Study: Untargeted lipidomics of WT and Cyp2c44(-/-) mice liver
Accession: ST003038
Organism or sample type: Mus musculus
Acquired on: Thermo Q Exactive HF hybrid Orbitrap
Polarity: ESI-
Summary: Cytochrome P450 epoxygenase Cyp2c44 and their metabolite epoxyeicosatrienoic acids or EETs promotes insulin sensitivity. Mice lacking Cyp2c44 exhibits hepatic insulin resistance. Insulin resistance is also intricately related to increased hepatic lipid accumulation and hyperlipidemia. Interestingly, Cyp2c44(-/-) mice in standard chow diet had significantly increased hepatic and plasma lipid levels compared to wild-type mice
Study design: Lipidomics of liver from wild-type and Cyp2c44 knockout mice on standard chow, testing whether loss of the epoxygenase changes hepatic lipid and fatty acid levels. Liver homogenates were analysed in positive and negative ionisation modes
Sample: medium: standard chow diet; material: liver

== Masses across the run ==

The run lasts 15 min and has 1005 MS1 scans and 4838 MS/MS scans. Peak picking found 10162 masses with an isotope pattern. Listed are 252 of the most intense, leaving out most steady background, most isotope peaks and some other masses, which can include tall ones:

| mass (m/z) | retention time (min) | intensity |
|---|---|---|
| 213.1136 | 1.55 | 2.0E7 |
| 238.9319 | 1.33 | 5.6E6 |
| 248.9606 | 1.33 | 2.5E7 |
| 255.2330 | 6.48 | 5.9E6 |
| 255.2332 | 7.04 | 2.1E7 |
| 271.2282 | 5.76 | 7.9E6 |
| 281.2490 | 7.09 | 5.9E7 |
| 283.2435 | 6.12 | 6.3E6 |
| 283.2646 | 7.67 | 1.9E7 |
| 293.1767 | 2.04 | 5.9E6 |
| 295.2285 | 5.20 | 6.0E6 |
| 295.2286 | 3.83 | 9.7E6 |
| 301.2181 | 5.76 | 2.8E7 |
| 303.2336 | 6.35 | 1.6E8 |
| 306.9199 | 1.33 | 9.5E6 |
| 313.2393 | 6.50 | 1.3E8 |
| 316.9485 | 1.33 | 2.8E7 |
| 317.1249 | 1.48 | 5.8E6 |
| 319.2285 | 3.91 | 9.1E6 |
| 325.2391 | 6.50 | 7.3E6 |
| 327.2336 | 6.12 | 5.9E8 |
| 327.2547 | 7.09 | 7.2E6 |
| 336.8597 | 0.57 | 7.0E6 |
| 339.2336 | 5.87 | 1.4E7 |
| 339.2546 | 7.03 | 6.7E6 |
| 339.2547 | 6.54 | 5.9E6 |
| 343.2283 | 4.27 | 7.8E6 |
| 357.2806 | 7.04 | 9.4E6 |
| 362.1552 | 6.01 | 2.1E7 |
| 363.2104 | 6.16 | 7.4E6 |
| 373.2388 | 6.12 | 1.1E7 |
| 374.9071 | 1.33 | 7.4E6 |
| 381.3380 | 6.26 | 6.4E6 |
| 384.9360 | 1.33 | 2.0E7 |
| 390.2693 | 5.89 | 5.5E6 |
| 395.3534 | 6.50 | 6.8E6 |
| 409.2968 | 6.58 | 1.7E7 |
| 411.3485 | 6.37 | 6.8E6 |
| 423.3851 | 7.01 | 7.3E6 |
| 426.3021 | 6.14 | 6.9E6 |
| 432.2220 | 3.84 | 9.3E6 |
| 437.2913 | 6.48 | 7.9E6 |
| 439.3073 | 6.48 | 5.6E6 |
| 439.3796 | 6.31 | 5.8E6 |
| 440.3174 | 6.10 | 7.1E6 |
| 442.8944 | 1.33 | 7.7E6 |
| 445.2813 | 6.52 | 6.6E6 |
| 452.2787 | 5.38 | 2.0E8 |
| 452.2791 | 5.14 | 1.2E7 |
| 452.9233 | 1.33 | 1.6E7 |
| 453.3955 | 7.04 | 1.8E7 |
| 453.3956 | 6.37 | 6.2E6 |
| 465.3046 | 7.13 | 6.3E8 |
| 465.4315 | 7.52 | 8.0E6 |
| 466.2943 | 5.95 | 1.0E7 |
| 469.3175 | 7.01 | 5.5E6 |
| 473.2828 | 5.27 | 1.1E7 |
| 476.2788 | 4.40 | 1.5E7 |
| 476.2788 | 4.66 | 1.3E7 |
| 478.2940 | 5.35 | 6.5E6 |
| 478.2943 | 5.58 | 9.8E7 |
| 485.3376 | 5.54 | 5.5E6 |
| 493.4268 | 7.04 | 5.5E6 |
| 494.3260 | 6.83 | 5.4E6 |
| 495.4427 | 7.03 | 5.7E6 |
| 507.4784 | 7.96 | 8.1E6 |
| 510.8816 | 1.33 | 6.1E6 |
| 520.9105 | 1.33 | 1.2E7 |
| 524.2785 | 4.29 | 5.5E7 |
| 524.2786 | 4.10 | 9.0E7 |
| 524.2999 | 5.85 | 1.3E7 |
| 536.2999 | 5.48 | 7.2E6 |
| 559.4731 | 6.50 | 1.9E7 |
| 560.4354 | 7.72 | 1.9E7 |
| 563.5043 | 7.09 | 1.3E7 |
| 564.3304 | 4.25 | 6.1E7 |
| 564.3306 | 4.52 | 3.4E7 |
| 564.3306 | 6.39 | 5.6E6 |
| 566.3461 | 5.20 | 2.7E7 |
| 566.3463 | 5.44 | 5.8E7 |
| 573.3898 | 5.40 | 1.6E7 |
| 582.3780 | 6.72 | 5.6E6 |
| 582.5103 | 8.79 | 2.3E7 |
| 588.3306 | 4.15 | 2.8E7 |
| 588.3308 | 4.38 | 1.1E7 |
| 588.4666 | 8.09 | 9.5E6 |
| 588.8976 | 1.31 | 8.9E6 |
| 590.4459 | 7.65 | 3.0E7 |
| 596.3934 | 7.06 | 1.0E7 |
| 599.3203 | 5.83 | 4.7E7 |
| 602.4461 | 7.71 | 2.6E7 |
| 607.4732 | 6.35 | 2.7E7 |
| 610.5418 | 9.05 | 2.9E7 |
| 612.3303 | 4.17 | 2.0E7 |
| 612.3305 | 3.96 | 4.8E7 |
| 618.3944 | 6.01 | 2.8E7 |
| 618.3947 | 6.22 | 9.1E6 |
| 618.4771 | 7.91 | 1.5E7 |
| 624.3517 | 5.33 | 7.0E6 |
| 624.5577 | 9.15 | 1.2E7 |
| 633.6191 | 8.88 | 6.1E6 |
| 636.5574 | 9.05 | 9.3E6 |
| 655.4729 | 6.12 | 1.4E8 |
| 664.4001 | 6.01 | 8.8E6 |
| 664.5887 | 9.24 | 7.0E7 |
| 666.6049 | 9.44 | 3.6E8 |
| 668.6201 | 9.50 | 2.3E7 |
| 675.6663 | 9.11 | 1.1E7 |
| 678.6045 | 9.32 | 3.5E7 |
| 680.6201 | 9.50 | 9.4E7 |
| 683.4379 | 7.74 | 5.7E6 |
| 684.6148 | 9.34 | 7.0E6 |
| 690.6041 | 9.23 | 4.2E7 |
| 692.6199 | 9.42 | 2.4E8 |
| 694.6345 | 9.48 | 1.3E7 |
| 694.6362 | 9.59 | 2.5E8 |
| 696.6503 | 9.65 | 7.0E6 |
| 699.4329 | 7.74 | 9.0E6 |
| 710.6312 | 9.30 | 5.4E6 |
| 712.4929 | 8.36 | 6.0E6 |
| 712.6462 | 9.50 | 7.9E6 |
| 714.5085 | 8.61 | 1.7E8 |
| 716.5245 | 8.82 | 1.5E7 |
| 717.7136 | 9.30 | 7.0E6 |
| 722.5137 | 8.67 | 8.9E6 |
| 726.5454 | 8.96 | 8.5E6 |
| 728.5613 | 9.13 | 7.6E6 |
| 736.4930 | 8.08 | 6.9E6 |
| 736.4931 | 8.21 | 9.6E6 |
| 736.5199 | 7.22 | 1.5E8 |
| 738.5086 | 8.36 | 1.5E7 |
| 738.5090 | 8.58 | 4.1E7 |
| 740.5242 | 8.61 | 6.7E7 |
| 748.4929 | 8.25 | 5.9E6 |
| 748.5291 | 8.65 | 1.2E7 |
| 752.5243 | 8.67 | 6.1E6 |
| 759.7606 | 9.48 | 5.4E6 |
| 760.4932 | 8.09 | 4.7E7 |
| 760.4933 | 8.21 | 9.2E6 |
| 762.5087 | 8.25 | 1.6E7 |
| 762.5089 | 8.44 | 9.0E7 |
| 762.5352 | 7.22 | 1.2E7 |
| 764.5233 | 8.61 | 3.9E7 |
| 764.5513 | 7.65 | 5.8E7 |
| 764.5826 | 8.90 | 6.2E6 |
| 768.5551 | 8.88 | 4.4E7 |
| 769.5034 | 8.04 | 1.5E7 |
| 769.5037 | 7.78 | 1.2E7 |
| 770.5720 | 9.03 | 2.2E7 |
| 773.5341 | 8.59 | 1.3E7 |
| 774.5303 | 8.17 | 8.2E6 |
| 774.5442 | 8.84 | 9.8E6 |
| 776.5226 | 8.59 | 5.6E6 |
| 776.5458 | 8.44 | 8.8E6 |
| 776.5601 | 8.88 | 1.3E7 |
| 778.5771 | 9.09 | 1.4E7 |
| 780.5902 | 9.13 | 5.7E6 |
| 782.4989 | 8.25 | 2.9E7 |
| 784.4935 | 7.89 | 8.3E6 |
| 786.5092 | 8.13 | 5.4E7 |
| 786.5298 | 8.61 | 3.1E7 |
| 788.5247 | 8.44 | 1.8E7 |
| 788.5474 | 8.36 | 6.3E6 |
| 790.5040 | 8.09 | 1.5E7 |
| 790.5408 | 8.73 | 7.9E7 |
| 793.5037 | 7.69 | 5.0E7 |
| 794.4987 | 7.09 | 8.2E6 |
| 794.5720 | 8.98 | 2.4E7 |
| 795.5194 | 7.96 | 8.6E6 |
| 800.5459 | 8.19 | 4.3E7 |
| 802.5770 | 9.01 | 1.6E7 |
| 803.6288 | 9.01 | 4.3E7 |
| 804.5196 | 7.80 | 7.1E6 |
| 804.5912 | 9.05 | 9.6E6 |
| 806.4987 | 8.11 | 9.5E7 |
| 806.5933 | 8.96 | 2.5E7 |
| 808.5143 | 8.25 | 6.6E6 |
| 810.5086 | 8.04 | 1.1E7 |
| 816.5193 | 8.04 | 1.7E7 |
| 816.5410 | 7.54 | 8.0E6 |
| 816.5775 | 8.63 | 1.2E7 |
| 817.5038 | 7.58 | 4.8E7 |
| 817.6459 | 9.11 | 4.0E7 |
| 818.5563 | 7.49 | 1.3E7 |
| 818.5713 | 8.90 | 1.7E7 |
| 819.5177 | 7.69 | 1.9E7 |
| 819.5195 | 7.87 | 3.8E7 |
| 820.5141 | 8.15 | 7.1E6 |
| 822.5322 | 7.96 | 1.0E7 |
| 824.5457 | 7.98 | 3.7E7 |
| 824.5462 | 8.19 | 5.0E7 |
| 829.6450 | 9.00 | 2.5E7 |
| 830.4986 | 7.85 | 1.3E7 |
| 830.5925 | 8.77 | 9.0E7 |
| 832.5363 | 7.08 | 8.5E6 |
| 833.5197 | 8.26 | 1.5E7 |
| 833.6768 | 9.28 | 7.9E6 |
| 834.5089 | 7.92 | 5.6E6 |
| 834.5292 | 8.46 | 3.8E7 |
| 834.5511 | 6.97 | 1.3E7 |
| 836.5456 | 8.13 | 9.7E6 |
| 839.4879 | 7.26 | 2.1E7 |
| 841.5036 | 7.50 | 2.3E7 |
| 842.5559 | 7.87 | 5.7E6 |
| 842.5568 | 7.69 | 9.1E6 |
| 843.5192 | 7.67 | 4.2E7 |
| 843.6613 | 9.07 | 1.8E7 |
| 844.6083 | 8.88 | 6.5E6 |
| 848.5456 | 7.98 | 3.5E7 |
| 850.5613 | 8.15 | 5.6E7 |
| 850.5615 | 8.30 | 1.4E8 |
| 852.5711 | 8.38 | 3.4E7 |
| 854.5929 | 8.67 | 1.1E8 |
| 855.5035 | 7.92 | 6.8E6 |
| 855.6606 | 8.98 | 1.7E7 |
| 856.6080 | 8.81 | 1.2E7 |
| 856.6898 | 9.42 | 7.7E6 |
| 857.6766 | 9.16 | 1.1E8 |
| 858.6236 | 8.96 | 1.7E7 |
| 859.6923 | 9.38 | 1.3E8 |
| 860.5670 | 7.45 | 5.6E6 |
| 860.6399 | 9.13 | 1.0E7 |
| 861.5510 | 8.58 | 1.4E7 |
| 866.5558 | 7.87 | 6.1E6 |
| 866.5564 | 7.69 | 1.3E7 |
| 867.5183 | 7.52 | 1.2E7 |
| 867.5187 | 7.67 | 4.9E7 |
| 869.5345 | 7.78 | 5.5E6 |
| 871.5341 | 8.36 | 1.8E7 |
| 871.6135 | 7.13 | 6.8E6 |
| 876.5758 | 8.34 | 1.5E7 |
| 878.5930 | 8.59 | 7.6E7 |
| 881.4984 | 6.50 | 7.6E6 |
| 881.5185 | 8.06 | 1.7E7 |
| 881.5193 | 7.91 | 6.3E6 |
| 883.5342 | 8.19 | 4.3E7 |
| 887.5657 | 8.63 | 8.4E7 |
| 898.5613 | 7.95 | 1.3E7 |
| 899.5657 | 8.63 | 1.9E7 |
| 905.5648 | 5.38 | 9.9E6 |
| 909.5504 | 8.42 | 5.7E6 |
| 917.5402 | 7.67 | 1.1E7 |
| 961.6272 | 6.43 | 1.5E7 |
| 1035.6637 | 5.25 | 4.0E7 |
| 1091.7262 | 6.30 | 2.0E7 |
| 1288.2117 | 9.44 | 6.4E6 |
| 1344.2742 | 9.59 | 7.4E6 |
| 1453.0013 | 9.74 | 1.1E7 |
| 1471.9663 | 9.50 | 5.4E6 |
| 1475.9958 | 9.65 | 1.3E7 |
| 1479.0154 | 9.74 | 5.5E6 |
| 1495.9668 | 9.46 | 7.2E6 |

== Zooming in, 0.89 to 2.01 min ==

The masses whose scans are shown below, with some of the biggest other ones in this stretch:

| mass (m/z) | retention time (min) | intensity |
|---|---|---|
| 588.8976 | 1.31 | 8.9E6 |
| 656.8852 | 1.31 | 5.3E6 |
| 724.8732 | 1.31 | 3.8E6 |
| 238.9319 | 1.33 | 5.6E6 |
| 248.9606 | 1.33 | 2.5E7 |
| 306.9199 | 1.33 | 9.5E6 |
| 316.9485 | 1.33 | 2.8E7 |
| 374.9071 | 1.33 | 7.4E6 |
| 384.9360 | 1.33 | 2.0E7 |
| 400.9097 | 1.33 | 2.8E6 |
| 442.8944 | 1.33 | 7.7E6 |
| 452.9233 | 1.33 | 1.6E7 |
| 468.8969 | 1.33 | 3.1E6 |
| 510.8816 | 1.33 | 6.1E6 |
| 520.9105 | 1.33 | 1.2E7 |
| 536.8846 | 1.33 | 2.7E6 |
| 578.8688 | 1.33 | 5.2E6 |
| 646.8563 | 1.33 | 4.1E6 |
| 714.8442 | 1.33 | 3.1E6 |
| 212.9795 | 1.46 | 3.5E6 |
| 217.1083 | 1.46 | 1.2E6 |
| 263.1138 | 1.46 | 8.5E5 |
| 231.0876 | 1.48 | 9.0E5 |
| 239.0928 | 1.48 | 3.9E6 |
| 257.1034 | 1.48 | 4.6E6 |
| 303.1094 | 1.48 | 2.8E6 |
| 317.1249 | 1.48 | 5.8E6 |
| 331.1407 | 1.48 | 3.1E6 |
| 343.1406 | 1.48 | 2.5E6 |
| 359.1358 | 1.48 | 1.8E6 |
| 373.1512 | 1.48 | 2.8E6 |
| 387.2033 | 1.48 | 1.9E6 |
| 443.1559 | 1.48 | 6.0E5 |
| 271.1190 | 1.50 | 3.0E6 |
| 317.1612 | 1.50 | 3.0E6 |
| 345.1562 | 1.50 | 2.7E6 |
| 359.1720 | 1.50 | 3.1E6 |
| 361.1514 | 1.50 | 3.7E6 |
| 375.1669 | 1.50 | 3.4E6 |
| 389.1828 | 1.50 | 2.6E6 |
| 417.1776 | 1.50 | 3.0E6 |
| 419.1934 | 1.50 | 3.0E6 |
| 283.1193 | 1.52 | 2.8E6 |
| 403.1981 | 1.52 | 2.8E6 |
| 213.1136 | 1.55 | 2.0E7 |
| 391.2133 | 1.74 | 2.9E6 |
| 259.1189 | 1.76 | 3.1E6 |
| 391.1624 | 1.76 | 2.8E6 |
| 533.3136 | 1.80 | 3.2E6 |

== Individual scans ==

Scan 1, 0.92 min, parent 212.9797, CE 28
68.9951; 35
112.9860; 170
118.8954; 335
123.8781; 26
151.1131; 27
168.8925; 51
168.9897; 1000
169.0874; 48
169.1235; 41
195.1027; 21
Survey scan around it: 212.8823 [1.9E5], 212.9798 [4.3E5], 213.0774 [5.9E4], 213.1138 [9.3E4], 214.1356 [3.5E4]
Likely PFBA, O=C(O)C(F)(F)C(F)(F)C(F)(F)F (C4HF7O2, [M-H]-). Likely class: Alkyl halides.
Candidates for C4HF7O2 [M-H]-, with the chance of each: 81% PFBA, O=C(O)C(F)(F)C(F)(F)C(F)(F)F; 8% 2,3,3,3-tetrafluoro-2-(trifluoromethyl)propanoic acid, O=C(O)C(F)(C(F)(F)F)C(F)(F)F; 11% not listed
Annotated peaks: 112.9860: C2F3O2-; 168.9897: C3F7-

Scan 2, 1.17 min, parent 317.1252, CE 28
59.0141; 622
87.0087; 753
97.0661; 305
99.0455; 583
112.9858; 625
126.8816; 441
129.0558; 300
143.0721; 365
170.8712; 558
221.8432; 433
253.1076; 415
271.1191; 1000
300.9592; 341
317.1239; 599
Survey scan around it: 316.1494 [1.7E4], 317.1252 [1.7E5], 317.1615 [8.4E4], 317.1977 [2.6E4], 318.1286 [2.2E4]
Composition C14H21O8-; not identified further.
Annotated peaks: 59.0141: C2H3O2-; 87.0087: C3H3O3-; 97.0661: C6H9O-; 99.0455: C5H7O2-; 129.0558: C6H9O3-; 143.0721: C7H11O3-; 253.1076: C13H17O5-; 271.1191: C13H19O6-; 317.1239: precursor

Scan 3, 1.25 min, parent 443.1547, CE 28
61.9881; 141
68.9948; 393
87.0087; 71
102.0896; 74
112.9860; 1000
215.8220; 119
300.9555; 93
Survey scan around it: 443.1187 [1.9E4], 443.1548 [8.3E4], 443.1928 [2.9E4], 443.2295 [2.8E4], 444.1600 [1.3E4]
Tentative composition C18H26F3O9-. Another ion of the same compound would help confirm this. The spectrum may be mixed.
Annotated peaks: 87.0087: C3H3O3-; 112.9860: C2F3O2-

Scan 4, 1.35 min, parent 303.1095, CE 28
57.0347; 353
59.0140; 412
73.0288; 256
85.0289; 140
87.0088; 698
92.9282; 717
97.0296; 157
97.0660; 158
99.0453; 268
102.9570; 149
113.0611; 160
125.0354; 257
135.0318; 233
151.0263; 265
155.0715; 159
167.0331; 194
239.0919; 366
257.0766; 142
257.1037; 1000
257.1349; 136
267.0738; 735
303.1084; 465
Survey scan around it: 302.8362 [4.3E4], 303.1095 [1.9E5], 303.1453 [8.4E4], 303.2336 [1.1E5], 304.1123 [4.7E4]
Comes out with scan 2, and together they fit one molecule, C12H18O6, as [M+CH3COO]- there and [M+HCOO]- here. The ion is then C13H19O8-.
Annotated peaks: 57.0347: C3H5O-; 59.0140: C2H3O2-; 73.0288: C3H5O2-; 85.0289: C4H5O2-; 87.0088: C3H3O3-; 97.0296: C5H5O2-; 97.0660: C6H9O-; 99.0453: C5H7O2-; 113.0611: C6H9O2-; 155.0715: C8H11O3-; 239.0919: C12H15O5-; 257.1037: C12H17O6-; 303.1084: precursor

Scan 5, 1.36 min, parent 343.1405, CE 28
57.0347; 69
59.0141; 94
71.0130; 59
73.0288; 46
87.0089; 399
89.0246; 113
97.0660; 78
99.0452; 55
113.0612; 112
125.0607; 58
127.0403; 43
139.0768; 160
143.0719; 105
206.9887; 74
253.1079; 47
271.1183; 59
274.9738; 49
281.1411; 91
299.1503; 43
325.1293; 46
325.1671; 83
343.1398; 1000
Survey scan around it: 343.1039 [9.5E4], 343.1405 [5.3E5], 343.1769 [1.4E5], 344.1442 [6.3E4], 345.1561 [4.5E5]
Composition C16H23O8-; not identified further.
Annotated peaks: 57.0347: C3H5O-; 59.0141: C2H3O2-; 73.0288: C3H5O2-; 87.0089: C3H3O3-; 89.0246: C3H5O3-; 97.0660: C6H9O-; 99.0452: C5H7O2-; 113.0612: C6H9O2-; 125.0607: C7H9O2-; 127.0403: C6H7O3-; 139.0768: C8H11O2-; 143.0719: C7H11O3-; 253.1079: C13H17O5-; 271.1183: C13H19O6-; 299.1503: C15H23O6-; 325.1293: C16H21O7-; 343.1398: precursor

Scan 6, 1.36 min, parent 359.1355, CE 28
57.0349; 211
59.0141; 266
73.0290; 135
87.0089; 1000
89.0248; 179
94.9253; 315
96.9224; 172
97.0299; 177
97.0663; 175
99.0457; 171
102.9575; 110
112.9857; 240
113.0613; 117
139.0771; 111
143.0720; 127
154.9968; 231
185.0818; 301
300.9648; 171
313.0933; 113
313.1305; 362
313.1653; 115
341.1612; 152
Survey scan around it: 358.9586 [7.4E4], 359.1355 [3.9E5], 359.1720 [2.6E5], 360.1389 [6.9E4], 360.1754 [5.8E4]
Composition C16H23O9-; not identified further.
Annotated peaks: 57.0349: C3H5O-; 59.0141: C2H3O2-; 73.0290: C3H5O2-; 87.0089: C3H3O3-; 89.0248: C3H5O3-; 97.0299: C5H5O2-; 97.0663: C6H9O-; 99.0457: C5H7O2-; 113.0613: C6H9O2-; 139.0771: C8H11O2-; 143.0720: C7H11O3-; 185.0818: C9H13O4-; 313.0933: C14H17O8-; 313.1305: C15H21O7-

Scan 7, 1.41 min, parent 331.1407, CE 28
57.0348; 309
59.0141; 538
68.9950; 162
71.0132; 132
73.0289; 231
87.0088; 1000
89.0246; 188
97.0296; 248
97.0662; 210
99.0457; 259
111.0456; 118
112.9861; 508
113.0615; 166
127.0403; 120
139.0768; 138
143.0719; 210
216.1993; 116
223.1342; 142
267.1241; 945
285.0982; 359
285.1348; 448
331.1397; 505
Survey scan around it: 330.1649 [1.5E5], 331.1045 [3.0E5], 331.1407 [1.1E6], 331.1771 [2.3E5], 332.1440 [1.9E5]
Composition C15H23O8-; not identified further.
Annotated peaks: 57.0348: C3H5O-; 59.0141: C2H3O2-; 71.0132: C3H3O2-; 73.0289: C3H5O2-; 87.0088: C3H3O3-; 89.0246: C3H5O3-; 97.0296: C5H5O2-; 97.0662: C6H9O-; 99.0457: C5H7O2-; 111.0456: C6H7O2-; 113.0615: C6H9O2-; 127.0403: C6H7O3-; 139.0768: C8H11O2-; 143.0719: C7H11O3-; 223.1342: C13H19O3-; 267.1241: C14H19O5-; 285.0982: C13H17O7-; 285.1348: C14H21O6-; 331.1397: precursor

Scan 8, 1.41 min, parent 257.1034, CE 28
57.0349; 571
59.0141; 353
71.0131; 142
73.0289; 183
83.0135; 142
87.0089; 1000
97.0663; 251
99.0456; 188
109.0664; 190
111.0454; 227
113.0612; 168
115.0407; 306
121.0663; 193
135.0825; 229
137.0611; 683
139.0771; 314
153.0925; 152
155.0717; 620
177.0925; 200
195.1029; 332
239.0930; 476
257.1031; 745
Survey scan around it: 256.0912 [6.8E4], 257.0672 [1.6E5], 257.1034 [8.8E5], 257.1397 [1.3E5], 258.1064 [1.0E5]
This mass peaks at the same time as that of scan 2, and together they fit one molecule, C12H18O6, as [M+CH3COO]- there and [M-H]- here. That would make the ion C12H17O6-.
Annotated peaks: 57.0349: C3H5O-; 59.0141: C2H3O2-; 71.0131: C3H3O2-; 73.0289: C3H5O2-; 83.0135: C4H3O2-; 87.0089: C3H3O3-; 97.0663: C6H9O-; 99.0456: C5H7O2-; 109.0664: C7H9O-; 111.0454: C6H7O2-; 113.0612: C6H9O2-; 115.0407: C5H7O3-; 121.0663: C8H9O-; 135.0825: C9H11O-; 137.0611: C8H9O2-; 139.0771: C8H11O2-; 153.0925: C9H13O2-; 155.0717: C8H11O3-; 177.0925: C11H13O2-; 195.1029: C11H15O3-; 239.0930: C12H15O5-; 257.1031: precursor

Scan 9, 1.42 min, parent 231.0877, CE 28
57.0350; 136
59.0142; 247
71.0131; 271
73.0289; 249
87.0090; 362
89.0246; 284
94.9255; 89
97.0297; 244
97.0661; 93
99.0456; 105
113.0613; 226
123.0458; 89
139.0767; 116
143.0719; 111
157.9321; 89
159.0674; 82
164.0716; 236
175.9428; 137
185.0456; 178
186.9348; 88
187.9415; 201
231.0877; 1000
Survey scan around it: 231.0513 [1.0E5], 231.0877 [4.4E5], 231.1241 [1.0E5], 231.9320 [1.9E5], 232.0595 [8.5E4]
Composition C10H15O6-; not identified further.
Annotated peaks: 57.0350: C3H5O-; 59.0142: C2H3O2-; 71.0131: C3H3O2-; 73.0289: C3H5O2-; 87.0090: C3H3O3-; 89.0246: C3H5O3-; 97.0297: C5H5O2-; 97.0661: C6H9O-; 99.0456: C5H7O2-; 113.0613: C6H9O2-; 123.0458: C7H7O2-; 139.0767: C8H11O2-; 143.0719: C7H11O3-; 159.0674: C7H11O4-; 185.0456: C8H9O5-; 231.0877: precursor

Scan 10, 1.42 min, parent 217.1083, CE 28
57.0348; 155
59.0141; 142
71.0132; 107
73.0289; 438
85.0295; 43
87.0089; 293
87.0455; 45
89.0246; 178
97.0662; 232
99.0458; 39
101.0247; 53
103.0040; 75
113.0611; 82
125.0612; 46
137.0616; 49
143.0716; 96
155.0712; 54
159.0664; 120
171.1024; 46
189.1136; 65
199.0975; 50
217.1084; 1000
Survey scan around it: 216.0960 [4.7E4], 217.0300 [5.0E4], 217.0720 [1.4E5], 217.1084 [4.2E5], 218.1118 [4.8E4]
Composition C10H17O5-; not identified further.
Annotated peaks: 57.0348: C3H5O-; 59.0141: C2H3O2-; 71.0132: C3H3O2-; 73.0289: C3H5O2-; 85.0295: C4H5O2-; 87.0089: C3H3O3-; 87.0455: C4H7O2-; 89.0246: C3H5O3-; 97.0662: C6H9O-; 99.0458: C5H7O2-; 101.0247: C4H5O3-; 103.0040: C3H3O4-; 113.0611: C6H9O2-; 125.0612: C7H9O2-; 137.0616: C8H9O2-; 143.0716: C7H11O3-; 155.0712: C8H11O3-; 159.0664: C7H11O4-; 171.1024: C9H15O3-; 189.1136: C9H17O4-; 199.0975: C10H15O4-; 217.1084: precursor

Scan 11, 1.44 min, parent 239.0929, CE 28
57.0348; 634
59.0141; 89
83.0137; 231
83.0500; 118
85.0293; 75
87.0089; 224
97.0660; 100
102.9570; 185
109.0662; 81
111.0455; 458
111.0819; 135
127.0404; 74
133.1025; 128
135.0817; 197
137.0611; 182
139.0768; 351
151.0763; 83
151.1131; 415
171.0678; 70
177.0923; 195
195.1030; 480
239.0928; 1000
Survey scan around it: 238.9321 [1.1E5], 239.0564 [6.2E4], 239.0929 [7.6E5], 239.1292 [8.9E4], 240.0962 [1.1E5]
Composition C12H15O5-; not identified further.
Annotated peaks: 57.0348: C3H5O-; 59.0141: C2H3O2-; 83.0137: C4H3O2-; 83.0500: C5H7O-; 85.0293: C4H5O2-; 87.0089: C3H3O3-; 97.0660: C6H9O-; 109.0662: C7H9O-; 111.0455: C6H7O2-; 111.0819: C7H11O-; 127.0404: C6H7O3-; 133.1025: C10H13-; 135.0817: C9H11O-; 137.0611: C8H9O2-; 139.0768: C8H11O2-; 151.0763: C9H11O2-; 151.1131: C10H15O-; 177.0923: C11H13O2-; 195.1030: C11H15O3-; 239.0928: precursor

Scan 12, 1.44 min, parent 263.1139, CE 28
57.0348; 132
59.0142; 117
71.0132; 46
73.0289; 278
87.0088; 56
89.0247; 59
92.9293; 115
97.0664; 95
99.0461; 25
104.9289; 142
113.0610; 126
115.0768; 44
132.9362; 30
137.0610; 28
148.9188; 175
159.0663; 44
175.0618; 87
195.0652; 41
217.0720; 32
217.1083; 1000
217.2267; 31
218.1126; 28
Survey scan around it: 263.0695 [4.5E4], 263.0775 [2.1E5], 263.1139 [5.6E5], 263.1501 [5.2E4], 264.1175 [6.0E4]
Composition C11H19O7-; not identified further.
Annotated peaks: 57.0348: C3H5O-; 59.0142: C2H3O2-; 71.0132: C3H3O2-; 73.0289: C3H5O2-; 87.0088: C3H3O3-; 89.0247: C3H5O3-; 97.0664: C6H9O-; 113.0610: C6H9O2-; 115.0768: C6H11O2-; 159.0663: C7H11O4-; 175.0618: C7H11O5-; 217.1083: C10H17O5-

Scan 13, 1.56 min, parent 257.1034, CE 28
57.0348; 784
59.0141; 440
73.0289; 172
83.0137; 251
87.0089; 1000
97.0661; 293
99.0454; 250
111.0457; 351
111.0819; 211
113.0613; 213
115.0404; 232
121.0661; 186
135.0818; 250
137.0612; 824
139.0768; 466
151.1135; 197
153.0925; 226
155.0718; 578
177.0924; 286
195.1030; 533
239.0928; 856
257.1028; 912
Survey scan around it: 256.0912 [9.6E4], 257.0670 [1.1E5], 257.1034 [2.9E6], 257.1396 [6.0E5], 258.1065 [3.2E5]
This mass peaks at the same time as that of scan 2, and together they fit one molecule, C12H18O6, as [M+CH3COO]- there and [M-H]- here. So this ion is probably C12H17O6-.
Annotated peaks: 57.0348: C3H5O-; 59.0141: C2H3O2-; 73.0289: C3H5O2-; 83.0137: C4H3O2-; 87.0089: C3H3O3-; 97.0661: C6H9O-; 99.0454: C5H7O2-; 111.0457: C6H7O2-; 111.0819: C7H11O-; 113.0613: C6H9O2-; 115.0404: C5H7O3-; 121.0661: C8H9O-; 135.0818: C9H11O-; 137.0612: C8H9O2-; 139.0768: C8H11O2-; 151.1135: C10H15O-; 153.0925: C9H13O2-; 155.0718: C8H11O3-; 177.0924: C11H13O2-; 195.1030: C11H15O3-; 239.0928: C12H15O5-; 257.1028: precursor

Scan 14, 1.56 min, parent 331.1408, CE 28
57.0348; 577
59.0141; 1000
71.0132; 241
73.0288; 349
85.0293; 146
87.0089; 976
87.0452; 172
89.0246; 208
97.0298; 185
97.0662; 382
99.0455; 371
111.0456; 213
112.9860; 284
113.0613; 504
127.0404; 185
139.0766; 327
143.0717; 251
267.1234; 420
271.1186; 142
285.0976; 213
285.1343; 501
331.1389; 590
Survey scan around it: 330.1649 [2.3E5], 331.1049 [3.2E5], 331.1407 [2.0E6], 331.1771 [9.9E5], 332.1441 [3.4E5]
Composition C15H23O8-; not identified further.
Annotated peaks: 57.0348: C3H5O-; 59.0141: C2H3O2-; 71.0132: C3H3O2-; 73.0288: C3H5O2-; 85.0293: C4H5O2-; 87.0089: C3H3O3-; 87.0452: C4H7O2-; 89.0246: C3H5O3-; 97.0298: C5H5O2-; 97.0662: C6H9O-; 99.0455: C5H7O2-; 111.0456: C6H7O2-; 113.0613: C6H9O2-; 127.0404: C6H7O3-; 139.0766: C8H11O2-; 143.0717: C7H11O3-; 267.1234: C14H19O5-; 271.1186: C13H19O6-; 285.0976: C13H17O7-; 285.1343: C14H21O6-; 331.1389: precursor

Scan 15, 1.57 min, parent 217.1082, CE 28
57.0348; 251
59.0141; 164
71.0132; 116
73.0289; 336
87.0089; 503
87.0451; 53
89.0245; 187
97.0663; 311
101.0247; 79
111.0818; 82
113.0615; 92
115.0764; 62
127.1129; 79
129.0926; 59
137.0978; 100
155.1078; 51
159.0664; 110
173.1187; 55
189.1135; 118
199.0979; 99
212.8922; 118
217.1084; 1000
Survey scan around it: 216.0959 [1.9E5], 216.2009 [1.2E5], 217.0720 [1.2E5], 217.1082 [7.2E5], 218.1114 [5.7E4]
Composition C10H17O5-; not identified further.
Annotated peaks: 57.0348: C3H5O-; 59.0141: C2H3O2-; 71.0132: C3H3O2-; 73.0289: C3H5O2-; 87.0089: C3H3O3-; 87.0451: C4H7O2-; 89.0245: C3H5O3-; 97.0663: C6H9O-; 101.0247: C4H5O3-; 111.0818: C7H11O-; 113.0615: C6H9O2-; 115.0764: C6H11O2-; 127.1129: C8H15O-; 129.0926: C7H13O2-; 137.0978: C9H13O-; 155.1078: C9H15O2-; 159.0664: C7H11O4-; 173.1187: C9H17O3-; 189.1135: C9H17O4-; 199.0979: C10H15O4-; 217.1084: precursor

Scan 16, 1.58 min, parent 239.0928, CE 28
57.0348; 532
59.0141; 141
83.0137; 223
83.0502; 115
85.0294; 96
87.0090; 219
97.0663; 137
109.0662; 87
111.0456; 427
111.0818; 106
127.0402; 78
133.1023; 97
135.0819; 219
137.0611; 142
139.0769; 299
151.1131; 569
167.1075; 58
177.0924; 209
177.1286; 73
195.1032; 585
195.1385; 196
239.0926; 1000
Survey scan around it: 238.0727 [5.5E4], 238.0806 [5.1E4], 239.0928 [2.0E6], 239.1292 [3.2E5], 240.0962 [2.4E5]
Composition C12H15O5-; not identified further.
Annotated peaks: 57.0348: C3H5O-; 59.0141: C2H3O2-; 83.0137: C4H3O2-; 83.0502: C5H7O-; 85.0294: C4H5O2-; 87.0090: C3H3O3-; 97.0663: C6H9O-; 109.0662: C7H9O-; 111.0456: C6H7O2-; 111.0818: C7H11O-; 127.0402: C6H7O3-; 133.1023: C10H13-; 135.0819: C9H11O-; 137.0611: C8H9O2-; 139.0769: C8H11O2-; 151.1131: C10H15O-; 167.1075: C10H15O2-; 177.0924: C11H13O2-; 195.1032: C11H15O3-; 239.0926: precursor

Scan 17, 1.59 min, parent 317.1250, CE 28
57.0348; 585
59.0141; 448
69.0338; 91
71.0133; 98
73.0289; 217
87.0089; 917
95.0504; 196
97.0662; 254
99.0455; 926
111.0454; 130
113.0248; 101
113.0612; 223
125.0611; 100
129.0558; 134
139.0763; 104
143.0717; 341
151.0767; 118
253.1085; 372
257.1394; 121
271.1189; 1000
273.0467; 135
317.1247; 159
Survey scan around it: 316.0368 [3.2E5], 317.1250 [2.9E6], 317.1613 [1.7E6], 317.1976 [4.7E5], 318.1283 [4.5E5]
Elutes with scan 7, and the two masses fit one molecule, C13H20O6, as [M+CH3COO]- there and [M+HCOO]- here. So this ion is probably C14H21O8-.
Annotated peaks: 57.0348: C3H5O-; 59.0141: C2H3O2-; 69.0338: C4H5O-; 71.0133: C3H3O2-; 73.0289: C3H5O2-; 87.0089: C3H3O3-; 95.0504: C6H7O-; 97.0662: C6H9O-; 99.0455: C5H7O2-; 111.0454: C6H7O2-; 113.0248: C5H5O3-; 113.0612: C6H9O2-; 125.0611: C7H9O2-; 129.0558: C6H9O3-; 139.0763: C8H11O2-; 143.0717: C7H11O3-; 151.0767: C9H11O2-; 253.1085: C13H17O5-; 271.1189: C13H19O6-; 317.1247: precursor

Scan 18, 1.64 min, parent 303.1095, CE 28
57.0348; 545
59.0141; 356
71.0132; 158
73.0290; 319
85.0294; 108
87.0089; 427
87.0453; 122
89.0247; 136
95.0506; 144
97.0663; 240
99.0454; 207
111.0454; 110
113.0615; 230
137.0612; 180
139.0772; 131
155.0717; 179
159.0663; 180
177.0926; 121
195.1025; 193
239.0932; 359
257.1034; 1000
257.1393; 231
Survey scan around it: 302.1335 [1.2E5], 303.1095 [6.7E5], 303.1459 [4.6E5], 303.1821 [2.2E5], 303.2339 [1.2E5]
This mass peaks at the same time as that of scan 2, and together they fit one molecule, C12H18O6, as [M+CH3COO]- there and [M+HCOO]- here. So this ion is probably C13H19O8-.
Annotated peaks: 57.0348: C3H5O-; 59.0141: C2H3O2-; 71.0132: C3H3O2-; 73.0290: C3H5O2-; 85.0294: C4H5O2-; 87.0089: C3H3O3-; 87.0453: C4H7O2-; 89.0247: C3H5O3-; 95.0506: C6H7O-; 97.0663: C6H9O-; 99.0454: C5H7O2-; 111.0454: C6H7O2-; 113.0615: C6H9O2-; 137.0612: C8H9O2-; 139.0772: C8H11O2-; 155.0717: C8H11O3-; 159.0663: C7H11O4-; 177.0926: C11H13O2-; 195.1025: C11H15O3-; 239.0932: C12H15O5-; 257.1034: C12H17O6-

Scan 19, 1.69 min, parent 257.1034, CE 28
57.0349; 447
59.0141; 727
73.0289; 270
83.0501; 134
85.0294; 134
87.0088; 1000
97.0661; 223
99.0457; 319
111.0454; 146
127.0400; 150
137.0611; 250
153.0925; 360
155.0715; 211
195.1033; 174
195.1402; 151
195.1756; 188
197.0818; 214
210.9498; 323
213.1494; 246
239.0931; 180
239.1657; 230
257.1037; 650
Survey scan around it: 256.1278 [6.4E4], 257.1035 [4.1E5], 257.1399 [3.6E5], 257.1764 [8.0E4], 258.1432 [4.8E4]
This mass peaks at the same time as that of scan 2, and together they fit one molecule, C12H18O6, as [M+CH3COO]- there and [M-H]- here. That would make the ion C12H17O6-.
Annotated peaks: 57.0349: C3H5O-; 59.0141: C2H3O2-; 73.0289: C3H5O2-; 83.0501: C5H7O-; 85.0294: C4H5O2-; 87.0088: C3H3O3-; 97.0661: C6H9O-; 99.0457: C5H7O2-; 111.0454: C6H7O2-; 127.0400: C6H7O3-; 137.0611: C8H9O2-; 153.0925: C9H13O2-; 155.0715: C8H11O3-; 195.1033: C11H15O3-; 197.0818: C10H13O4-; 239.0931: C12H15O5-; 257.1037: precursor

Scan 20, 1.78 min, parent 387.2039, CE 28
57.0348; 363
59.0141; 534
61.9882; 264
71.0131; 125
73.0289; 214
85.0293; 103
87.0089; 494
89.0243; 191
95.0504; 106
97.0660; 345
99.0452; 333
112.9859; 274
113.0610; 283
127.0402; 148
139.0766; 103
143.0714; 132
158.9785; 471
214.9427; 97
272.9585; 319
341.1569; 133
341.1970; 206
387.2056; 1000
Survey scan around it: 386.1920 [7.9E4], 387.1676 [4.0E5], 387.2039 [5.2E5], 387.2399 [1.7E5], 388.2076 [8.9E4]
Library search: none. No confident formula. Low-mass fragments fit 143.0714 C7H11O3-, 127.0402 C6H7O3-, 113.0610 C6H9O2-, 99.0452 C5H7O2-, 97.0660 C6H9O-, 95.0504 C6H7O-, 89.0243 C3H5O3-, 87.0089 C3H3O3-, 85.0293 C4H5O2-, 59.0141 C2H3O2-, 57.0348 C3H5O-. Commonly read as 89.0243 (lactate), though other structures fit. The spectrum may be mixed.

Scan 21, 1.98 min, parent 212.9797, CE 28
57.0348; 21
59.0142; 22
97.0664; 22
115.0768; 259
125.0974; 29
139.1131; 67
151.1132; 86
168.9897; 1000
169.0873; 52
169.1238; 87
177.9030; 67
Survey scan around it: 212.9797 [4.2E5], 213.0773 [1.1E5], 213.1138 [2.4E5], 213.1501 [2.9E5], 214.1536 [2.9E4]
[M-H]- of C4HF7O2; probably PFBA, O=C(O)C(F)(F)C(F)(F)C(F)(F)F or a near isomer. The spectrum may be mixed.
Candidates for C4HF7O2 [M-H]-, with the chance of each: 47% PFBA, O=C(O)C(F)(F)C(F)(F)C(F)(F)F; 53% not listed
Annotated peaks: 168.9897: C3F7-

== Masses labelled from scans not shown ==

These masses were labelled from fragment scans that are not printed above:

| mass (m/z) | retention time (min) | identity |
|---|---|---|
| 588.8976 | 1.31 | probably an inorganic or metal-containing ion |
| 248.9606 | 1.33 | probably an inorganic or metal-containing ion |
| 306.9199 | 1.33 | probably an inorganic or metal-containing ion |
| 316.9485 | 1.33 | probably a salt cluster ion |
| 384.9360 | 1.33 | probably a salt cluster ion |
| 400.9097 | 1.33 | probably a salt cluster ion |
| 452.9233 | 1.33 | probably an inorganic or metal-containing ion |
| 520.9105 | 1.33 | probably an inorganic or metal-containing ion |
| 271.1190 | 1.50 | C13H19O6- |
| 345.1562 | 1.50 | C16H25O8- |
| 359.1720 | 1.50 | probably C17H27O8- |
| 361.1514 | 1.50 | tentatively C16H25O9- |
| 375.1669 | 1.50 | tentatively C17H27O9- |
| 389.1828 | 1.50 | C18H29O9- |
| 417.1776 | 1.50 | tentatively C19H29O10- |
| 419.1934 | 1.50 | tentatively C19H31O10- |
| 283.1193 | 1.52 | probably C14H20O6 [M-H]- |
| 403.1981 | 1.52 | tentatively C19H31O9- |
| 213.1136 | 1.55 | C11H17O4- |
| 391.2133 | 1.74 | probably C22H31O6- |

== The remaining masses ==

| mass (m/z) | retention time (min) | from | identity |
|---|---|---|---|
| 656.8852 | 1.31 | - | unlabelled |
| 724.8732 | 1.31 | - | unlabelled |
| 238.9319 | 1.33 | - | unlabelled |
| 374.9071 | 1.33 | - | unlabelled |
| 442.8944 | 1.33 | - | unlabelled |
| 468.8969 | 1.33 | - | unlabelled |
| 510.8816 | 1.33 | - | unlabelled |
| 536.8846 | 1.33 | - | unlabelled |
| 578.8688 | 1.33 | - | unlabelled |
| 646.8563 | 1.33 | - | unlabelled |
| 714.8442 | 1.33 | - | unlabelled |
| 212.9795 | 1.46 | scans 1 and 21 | likely PFBA, C4HF7O2 [M-H]-, usually a lab contaminant |
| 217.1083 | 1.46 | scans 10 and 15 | C10H17O5- |
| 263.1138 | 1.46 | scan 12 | C11H19O7- |
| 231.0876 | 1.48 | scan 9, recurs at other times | C10H15O6- (perhaps background, or a peak's tail) |
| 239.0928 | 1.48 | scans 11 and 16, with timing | probably [M-H-H2O]- of the molecule that gives 257.1034 (C12H18O6) |
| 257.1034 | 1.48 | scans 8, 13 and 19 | C12H17O6-, which with 303.1094 and 239.0928 fits [M-H]- of C12H18O6 |
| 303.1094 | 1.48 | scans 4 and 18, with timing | probably [M+HCOO]- of the molecule that gives 257.1034 (C12H18O6) |
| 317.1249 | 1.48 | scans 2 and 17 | C14H21O8- |
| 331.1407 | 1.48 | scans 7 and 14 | C15H23O8- |
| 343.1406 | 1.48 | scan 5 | C16H23O8- |
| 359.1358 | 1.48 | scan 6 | C16H23O9- |
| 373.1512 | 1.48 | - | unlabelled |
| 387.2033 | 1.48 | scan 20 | unlabelled |
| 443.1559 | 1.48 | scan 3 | tentatively C18H26F3O9- (the spectrum may be mixed) |
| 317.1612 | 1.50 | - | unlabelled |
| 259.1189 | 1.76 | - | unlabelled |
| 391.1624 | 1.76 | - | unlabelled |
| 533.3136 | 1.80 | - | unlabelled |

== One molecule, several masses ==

- At 1.48 min, 3 masses probably come from one molecule, C12H18O6: 257.1034 [M-H]-, 303.1094 [M+HCOO]- and 239.0928 [M-H-H2O]-.